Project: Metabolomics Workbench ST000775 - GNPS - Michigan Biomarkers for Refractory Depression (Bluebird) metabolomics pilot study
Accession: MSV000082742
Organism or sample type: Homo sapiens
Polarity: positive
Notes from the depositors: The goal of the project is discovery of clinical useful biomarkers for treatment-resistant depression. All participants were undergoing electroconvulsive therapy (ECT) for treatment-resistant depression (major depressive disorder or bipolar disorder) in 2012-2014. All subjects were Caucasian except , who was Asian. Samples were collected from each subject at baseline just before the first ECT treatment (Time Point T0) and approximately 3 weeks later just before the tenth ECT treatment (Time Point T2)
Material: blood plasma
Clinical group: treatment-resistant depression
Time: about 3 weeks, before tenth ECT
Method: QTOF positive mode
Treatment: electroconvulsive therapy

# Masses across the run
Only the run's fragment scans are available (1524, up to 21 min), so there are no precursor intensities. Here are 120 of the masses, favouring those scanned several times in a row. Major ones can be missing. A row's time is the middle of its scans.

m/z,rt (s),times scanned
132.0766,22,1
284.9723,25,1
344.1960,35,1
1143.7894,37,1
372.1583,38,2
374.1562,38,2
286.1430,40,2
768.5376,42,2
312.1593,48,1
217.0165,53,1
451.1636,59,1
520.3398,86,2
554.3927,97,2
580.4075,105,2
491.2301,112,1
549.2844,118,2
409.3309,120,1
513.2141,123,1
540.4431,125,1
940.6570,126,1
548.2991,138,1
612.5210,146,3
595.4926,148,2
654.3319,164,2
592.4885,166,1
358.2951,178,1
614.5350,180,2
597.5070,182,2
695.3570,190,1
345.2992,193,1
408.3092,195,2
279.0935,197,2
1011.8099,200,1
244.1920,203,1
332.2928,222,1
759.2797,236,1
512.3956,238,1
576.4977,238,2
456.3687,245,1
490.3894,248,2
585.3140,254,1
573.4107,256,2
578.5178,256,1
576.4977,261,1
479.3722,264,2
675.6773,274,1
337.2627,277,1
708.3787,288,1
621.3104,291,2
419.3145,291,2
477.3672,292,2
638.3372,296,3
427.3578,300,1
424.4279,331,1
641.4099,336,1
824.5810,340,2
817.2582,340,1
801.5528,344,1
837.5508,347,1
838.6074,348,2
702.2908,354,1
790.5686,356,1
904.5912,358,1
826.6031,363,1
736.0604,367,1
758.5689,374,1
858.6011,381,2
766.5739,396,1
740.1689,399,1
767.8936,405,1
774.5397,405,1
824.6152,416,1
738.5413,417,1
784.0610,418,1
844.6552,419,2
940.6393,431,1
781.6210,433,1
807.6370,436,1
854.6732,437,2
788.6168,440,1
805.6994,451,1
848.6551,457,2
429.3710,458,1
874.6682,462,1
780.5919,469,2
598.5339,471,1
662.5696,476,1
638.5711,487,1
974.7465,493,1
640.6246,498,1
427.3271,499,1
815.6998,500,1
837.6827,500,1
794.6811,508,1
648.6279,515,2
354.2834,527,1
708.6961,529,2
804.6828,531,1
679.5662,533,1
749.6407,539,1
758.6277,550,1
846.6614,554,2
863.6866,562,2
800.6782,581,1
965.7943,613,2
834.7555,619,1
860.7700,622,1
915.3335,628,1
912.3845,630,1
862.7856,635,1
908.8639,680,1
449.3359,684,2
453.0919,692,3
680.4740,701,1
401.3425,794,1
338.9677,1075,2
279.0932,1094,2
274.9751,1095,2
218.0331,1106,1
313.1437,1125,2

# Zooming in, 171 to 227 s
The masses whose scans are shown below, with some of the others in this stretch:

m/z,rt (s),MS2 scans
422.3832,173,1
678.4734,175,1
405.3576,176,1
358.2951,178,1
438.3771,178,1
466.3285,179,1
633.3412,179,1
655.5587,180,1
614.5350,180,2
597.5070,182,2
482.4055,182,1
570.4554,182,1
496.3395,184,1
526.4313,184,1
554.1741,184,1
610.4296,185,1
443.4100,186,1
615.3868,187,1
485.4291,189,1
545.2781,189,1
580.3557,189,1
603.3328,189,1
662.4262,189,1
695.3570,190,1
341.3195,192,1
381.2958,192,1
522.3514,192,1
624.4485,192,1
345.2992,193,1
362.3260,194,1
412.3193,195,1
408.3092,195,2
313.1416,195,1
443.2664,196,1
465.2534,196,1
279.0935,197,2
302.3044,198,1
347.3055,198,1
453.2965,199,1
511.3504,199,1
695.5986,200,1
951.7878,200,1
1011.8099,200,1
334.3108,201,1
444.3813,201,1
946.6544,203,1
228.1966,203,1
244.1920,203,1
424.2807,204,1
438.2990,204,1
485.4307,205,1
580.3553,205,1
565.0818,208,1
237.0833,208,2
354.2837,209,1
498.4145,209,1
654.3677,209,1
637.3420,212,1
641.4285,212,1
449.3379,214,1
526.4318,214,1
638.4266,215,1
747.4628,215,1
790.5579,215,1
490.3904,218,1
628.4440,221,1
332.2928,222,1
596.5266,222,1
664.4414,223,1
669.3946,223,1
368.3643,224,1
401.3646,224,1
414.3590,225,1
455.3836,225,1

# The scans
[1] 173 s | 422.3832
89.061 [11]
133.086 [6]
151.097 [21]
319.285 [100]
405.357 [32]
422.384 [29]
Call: Ion C23H52NO5+, likely [M+NH4]+ of C23H48O5; structure open. Confidence 0.97. Likely class: Organooxygen compounds.
Peaks:
  151.097 C6H15O4+
  319.285 C18H39O4+
  405.357 C23H49O5+ loss of NH3
  422.384 C23H52NO5+ (precursor)

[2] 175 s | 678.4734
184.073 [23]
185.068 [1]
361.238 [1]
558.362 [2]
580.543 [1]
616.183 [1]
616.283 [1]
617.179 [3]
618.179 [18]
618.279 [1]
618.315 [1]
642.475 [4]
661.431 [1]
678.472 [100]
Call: Tentatively the lipid PC 27:1;O (C35H68NO9P, [M+H]+).

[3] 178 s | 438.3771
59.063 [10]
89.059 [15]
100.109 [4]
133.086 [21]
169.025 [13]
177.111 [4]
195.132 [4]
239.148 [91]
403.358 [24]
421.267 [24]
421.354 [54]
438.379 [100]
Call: Ion C23H52NO6+, likely [M+NH4]+ of C23H48O6; structure open. Confidence 0.97. Likely class: Organooxygen compounds.
Peaks:
  239.148 C10H23O6+
  421.354 C23H49O6+ loss of NH3
  438.379 C23H52NO6+ (precursor)
Candidates for C23H48O6 [M+NH4]+, with the chance of each:
  2-[2-[2-[2-(2-tridecoxyethoxy)ethoxy]ethoxy]ethoxy]ethanol, CCCCCCCCCCCCCOCCOCCOCCOCCOCCO: 38%
  other: 62%

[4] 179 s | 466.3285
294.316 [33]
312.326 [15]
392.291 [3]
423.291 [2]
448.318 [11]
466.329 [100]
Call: Ion C23H49NO6P+, likely [M+H]+ of C23H48NO6P; structure open. Confidence 0.98.
Peaks:
  294.316 C20H40N+
  312.326 C20H42NO+
  392.291 C20H43NO4P+ loss of C3H6O2
  448.318 C23H47NO5P+ loss of H2O
  466.329 C23H49NO6P+ (precursor)

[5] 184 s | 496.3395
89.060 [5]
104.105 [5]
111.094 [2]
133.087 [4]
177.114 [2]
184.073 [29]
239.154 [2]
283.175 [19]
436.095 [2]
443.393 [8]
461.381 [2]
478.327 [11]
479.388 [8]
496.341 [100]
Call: Fragments with one fitting formula: 133.087 C6H13O3+, 89.060 C4H9O2+.

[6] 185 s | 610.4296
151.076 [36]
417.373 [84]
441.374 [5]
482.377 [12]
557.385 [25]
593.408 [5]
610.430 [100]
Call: Ion C34H60NO8+, likely [M+NH4]+ of C34H56O8; structure open. Confidence 1.00.
Peaks:
  151.076 C9H11O2+
  417.373 C28H49O2+
  441.374 C30H49O2+
  482.377 C32H50O3+•
  557.385 C34H53O6+ loss of 2 H2O + NH3
  593.408 C34H57O8+ loss of NH3
  610.430 C34H60NO8+ (precursor)
Candidates for C34H56O8 [M+NH4]+, with the chance of each:
  Cc1c(OC2OC(C(=O)O)C(O)C(O)C2O)cc2c(c1C)OC(C)(CCCC(C)CCCC(C)CCCC(C)C)CC2 (in silico): 19%
  other: 81%

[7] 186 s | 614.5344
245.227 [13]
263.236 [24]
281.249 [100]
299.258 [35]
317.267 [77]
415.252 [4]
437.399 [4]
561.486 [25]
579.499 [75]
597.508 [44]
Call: Ion C36H72NO6+, likely [M+NH4]+ of C36H68O6; structure open. Confidence 0.91.
Peaks:
  245.227 C18H29+
  281.249 C18H33O2+
  299.258 C18H35O3+
  437.399 C28H53O3+
  561.486 C36H65O4+ loss of 2 H2O + NH3
  579.499 C36H67O5+ loss of H2O + NH3
  597.508 C36H69O6+ loss of NH3

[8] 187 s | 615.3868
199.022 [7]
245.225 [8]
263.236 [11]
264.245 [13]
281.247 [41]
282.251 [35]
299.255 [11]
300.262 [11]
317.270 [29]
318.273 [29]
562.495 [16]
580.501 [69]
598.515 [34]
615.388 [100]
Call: Comes out with scan 6, and together they fit one molecule, C34H56O8, as [M+NH4]+ there and [M+Na]+ here. That would make the ion C34H56NaO8+.

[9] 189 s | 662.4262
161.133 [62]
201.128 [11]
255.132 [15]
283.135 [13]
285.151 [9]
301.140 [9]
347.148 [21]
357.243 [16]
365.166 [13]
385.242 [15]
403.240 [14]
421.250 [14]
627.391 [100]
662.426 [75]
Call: Ion formula probably C37H60NO9+. Confidence 0.62.
Peaks:
  161.133 C12H17+
  201.128 C14H17O+
  283.135 C21H17N+•
  347.148 C19H23O6+
  357.243 C23H33O3+
  627.391 C37H55O8+ loss of H2O + NH3
  662.426 C37H60NO9+ (precursor)

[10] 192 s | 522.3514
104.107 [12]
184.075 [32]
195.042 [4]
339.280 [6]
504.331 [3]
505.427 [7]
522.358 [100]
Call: The ion is C26H53NO7P+. Confidence 1.00.
Peaks:
  104.107 C5H14NO+
  184.075 C5H15NO4P+
  195.042 C6H12O5P+
  522.358 C26H53NO7P+ (precursor)

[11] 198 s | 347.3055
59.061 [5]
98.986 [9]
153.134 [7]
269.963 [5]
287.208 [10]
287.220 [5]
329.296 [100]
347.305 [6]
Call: Precursor loses H2O to 329.296. Tentative formulas, best first: C22H39N2O+ 0.92. Top candidate: [M+H]+ of C22H38N2O. If C22H39N2O+: peaks explained: 329.296 C22H37N2+, 59.061 C2H7N2+.

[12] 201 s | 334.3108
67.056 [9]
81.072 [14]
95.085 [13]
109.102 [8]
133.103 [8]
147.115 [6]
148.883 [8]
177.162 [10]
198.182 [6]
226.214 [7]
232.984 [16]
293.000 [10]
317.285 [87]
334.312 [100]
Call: The ion is C22H40NO+. This scan alone may not settle the call. Confidence 0.92.
Peaks:
  95.085 C7H11+
  109.102 C8H13+
  317.285 C22H37O+ loss of NH3
  334.312 C22H40NO+ (precursor)

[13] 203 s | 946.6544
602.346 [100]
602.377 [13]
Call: Ion formula probably C54H93NO10P+. Confidence 0.67.
Peaks:
  602.346 C30H53NO9P+
  602.377 C35H55O6P+•

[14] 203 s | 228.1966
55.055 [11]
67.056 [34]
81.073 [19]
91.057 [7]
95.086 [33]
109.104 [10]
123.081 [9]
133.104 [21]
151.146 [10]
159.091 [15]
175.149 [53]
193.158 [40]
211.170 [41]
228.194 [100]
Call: Precursor loses NH3 to 211.170. Tentative formulas, best first: C13H26NO2+ 0.75. Top candidate: [M+H]+ of C13H25NO2. If C13H26NO2+: fragment formulas: 211.170 C13H23O2+, 193.158 C13H21O+, 175.149 C13H19+, 123.081 C8H11O+, 95.086 C7H11+.

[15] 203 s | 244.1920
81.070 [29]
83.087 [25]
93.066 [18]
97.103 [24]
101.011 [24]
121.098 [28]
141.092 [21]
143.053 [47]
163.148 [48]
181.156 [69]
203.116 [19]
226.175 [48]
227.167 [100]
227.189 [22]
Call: Fragments with one fitting formula: 141.092 C8H13O2+, 81.070 C6H9+.

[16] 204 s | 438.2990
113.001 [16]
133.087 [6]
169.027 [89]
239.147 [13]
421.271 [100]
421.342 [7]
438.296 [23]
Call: Tentative formulas, best first: C21H45NO6P+ 0.63. If C21H45NO6P+: fragments: 421.271 C21H42O6P+, 169.027 C4H10O5P+, 113.001 CH6O4P+.

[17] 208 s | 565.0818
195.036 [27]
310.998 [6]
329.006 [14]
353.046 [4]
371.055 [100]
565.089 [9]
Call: Tentative formulas, best first: C16H27N2O16P2+ 0.09.

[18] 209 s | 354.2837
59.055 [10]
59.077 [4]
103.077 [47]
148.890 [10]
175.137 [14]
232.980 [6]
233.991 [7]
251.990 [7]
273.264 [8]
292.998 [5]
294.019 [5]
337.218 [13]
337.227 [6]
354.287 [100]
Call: Ion formula probably C17H40NO6+. This scan alone may not settle the call.

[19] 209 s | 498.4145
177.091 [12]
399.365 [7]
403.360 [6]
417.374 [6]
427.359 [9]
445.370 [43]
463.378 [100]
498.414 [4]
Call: The ion is C29H56NO5+. Confidence 1.00.
Peaks:
  177.091 C11H13O2+
  399.365 C28H47O+
  403.360 C27H47O2+
  417.374 C28H49O2+
  427.359 C29H47O2+
  445.370 C29H49O3+ loss of 2 H2O + NH3
  463.378 C29H51O4+ loss of H2O + NH3
  498.414 C29H56NO5+ (precursor)

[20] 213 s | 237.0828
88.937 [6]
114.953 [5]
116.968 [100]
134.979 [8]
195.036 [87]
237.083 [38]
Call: Likely inorganic or metal-containing ion. Confidence 0.93.

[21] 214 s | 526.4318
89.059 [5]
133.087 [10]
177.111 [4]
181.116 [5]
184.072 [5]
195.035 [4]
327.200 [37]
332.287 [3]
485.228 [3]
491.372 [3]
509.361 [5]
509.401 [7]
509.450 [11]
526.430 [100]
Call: The ion is C27H60NO8+. This scan alone may not settle the call.

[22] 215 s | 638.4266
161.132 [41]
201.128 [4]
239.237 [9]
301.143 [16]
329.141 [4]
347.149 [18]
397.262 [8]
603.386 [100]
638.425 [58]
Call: Ion C35H60NO9+, likely [M+NH4]+ of C35H56O9; structure open.

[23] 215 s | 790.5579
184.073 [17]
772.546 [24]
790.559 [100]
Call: Ion formula probably C42H81NO10P+. Confidence 0.90.
Peaks:
  184.073 C5H15NO4P+
  772.546 C42H79NO9P+ loss of H2O
  790.559 C42H81NO10P+ (precursor)

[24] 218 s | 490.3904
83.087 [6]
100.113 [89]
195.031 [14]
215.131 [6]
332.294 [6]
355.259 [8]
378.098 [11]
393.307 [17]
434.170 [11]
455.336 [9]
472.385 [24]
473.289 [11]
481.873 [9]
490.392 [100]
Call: Ion formula probably C30H52NO4+. This scan alone may not settle the call.

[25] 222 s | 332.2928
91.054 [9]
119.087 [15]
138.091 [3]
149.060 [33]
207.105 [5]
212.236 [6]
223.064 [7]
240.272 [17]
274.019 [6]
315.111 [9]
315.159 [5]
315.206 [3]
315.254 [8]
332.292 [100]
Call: Ion formula probably C20H39NNaO+. Another ion of the same compound would help confirm this.

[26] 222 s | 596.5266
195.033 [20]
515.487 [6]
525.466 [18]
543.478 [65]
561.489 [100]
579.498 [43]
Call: Ion formula probably C36H70NO5+. Confidence 0.76.
Peaks:
  525.466 C36H61O2+
  543.478 C36H63O3+ loss of 2 H2O + NH3
  561.489 C36H65O4+ loss of H2O + NH3
  579.498 C36H67O5+ loss of NH3

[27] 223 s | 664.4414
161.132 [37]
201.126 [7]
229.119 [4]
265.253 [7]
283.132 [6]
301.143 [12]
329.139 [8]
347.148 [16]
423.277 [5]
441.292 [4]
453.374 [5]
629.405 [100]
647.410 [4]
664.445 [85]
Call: Ion formula probably C37H62NO9+. Confidence 0.64.
Peaks:
  265.253 C18H33O+
  283.132 C18H19O3+
  301.143 C18H21O4+
  329.139 C19H21O5+
  347.148 C19H23O6+
  423.277 C24H39O6+
  453.374 C31H49O2+
  629.405 C37H57O8+ loss of H2O + NH3
  664.445 C37H62NO9+ (precursor)

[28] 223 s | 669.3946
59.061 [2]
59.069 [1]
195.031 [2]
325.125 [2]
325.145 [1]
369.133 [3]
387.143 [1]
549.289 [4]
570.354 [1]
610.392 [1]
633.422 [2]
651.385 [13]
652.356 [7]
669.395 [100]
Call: Precursor loses H2O to 651.385, HCl to 633.422. Fragments with one fitting formula: 59.061 C2H7N2+.

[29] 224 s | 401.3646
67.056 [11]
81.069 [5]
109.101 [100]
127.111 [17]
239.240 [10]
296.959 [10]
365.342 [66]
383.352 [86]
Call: Ion C24H49O4+, likely [M+H]+ of C24H48O4; structure open. Confidence 0.99.
Peaks:
  109.101 C8H13+
  127.111 C8H15O+
  365.342 C24H45O2+ loss of 2 H2O
  383.352 C24H47O3+ loss of H2O

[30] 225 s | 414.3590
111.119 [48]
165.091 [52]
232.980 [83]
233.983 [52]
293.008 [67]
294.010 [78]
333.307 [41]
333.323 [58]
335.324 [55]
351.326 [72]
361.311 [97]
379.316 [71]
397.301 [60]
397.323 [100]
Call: Ion formula probably C24H48NO4+.

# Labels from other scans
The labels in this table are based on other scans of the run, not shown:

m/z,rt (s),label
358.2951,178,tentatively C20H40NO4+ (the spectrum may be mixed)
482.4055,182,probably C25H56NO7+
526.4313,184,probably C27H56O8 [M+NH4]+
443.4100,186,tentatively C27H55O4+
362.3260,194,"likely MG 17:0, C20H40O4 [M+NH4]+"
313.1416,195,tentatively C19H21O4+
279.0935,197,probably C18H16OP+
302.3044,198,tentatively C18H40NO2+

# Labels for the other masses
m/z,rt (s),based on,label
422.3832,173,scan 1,probably C23H48O5 [M+NH4]+
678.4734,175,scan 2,"tentatively PC 27:1;O, C35H68NO9P [M+H]+"
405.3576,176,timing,probably [M+H]+ of the molecule that gives 422.3832 (C23H48O5)
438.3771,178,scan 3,probably C23H48O6 [M+NH4]+
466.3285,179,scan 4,probably C23H48NO6P [M+H]+
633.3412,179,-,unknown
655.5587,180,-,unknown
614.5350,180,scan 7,probably C36H68O6 [M+NH4]+
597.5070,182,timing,probably [M+H]+ of the molecule that gives 614.5350 (C36H68O6)
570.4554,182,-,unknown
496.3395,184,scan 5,unknown
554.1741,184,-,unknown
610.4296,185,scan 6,probably C34H56O8 [M+NH4]+
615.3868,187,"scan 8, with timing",probably [M+Na]+ of the molecule that gives 610.4296 (C34H56O8)
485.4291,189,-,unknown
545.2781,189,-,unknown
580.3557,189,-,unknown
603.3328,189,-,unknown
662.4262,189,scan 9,tentatively C37H60NO9+
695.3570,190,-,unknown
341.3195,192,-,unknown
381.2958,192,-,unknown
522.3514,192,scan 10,C26H53NO7P+
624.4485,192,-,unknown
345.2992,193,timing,probably [M+H]+ of the molecule that gives 362.3260 (likely MG 17:0)
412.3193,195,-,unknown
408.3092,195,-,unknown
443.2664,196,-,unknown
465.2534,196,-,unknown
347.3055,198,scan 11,unknown
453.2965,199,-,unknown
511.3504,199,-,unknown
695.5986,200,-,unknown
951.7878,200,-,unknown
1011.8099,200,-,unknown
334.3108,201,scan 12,probably C22H40NO+
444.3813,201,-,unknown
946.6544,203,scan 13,tentatively C54H93NO10P+
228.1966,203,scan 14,unknown
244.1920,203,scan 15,unknown
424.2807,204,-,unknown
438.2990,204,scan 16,unknown
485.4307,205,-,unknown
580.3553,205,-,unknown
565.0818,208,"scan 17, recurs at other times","unknown (perhaps background, or a peak's tail)"
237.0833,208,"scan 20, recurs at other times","probably an inorganic or metal-containing ion (perhaps background, or a peak's tail)"
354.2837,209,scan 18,tentatively C17H40NO6+
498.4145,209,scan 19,C29H56NO5+
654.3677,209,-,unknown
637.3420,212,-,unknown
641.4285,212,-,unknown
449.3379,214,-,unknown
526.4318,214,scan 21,probably C27H60NO8+
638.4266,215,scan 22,probably C35H56O9 [M+NH4]+
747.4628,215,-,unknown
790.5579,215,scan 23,tentatively C42H81NO10P+
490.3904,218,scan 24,tentatively C30H52NO4+
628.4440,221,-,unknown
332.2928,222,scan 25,tentatively C20H39NNaO+
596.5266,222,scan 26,tentatively C36H70NO5+
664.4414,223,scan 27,tentatively C37H62NO9+
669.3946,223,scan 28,unknown
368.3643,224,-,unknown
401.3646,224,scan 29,probably C24H48O4 [M+H]+
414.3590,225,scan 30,tentatively C24H48NO4+
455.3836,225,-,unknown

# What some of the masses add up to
- At 173 s, 2 masses probably come from one molecule, C23H48O5: 422.3832 [M+NH4]+ and 405.3576 [M+H]+.
- At 180 s, 2 masses probably come from one molecule, C36H68O6: 614.5350 [M+NH4]+ and 597.5070 [M+H]+.
- At 185 s, 2 masses probably come from one molecule, C34H56O8: 610.4296 [M+NH4]+ and 615.3868 [M+Na]+.
- At 194 s, 2 masses probably come from one molecule, likely MG 17:0 (C20H40O4): 362.3260 [M+NH4]+ and 345.2992 [M+H]+.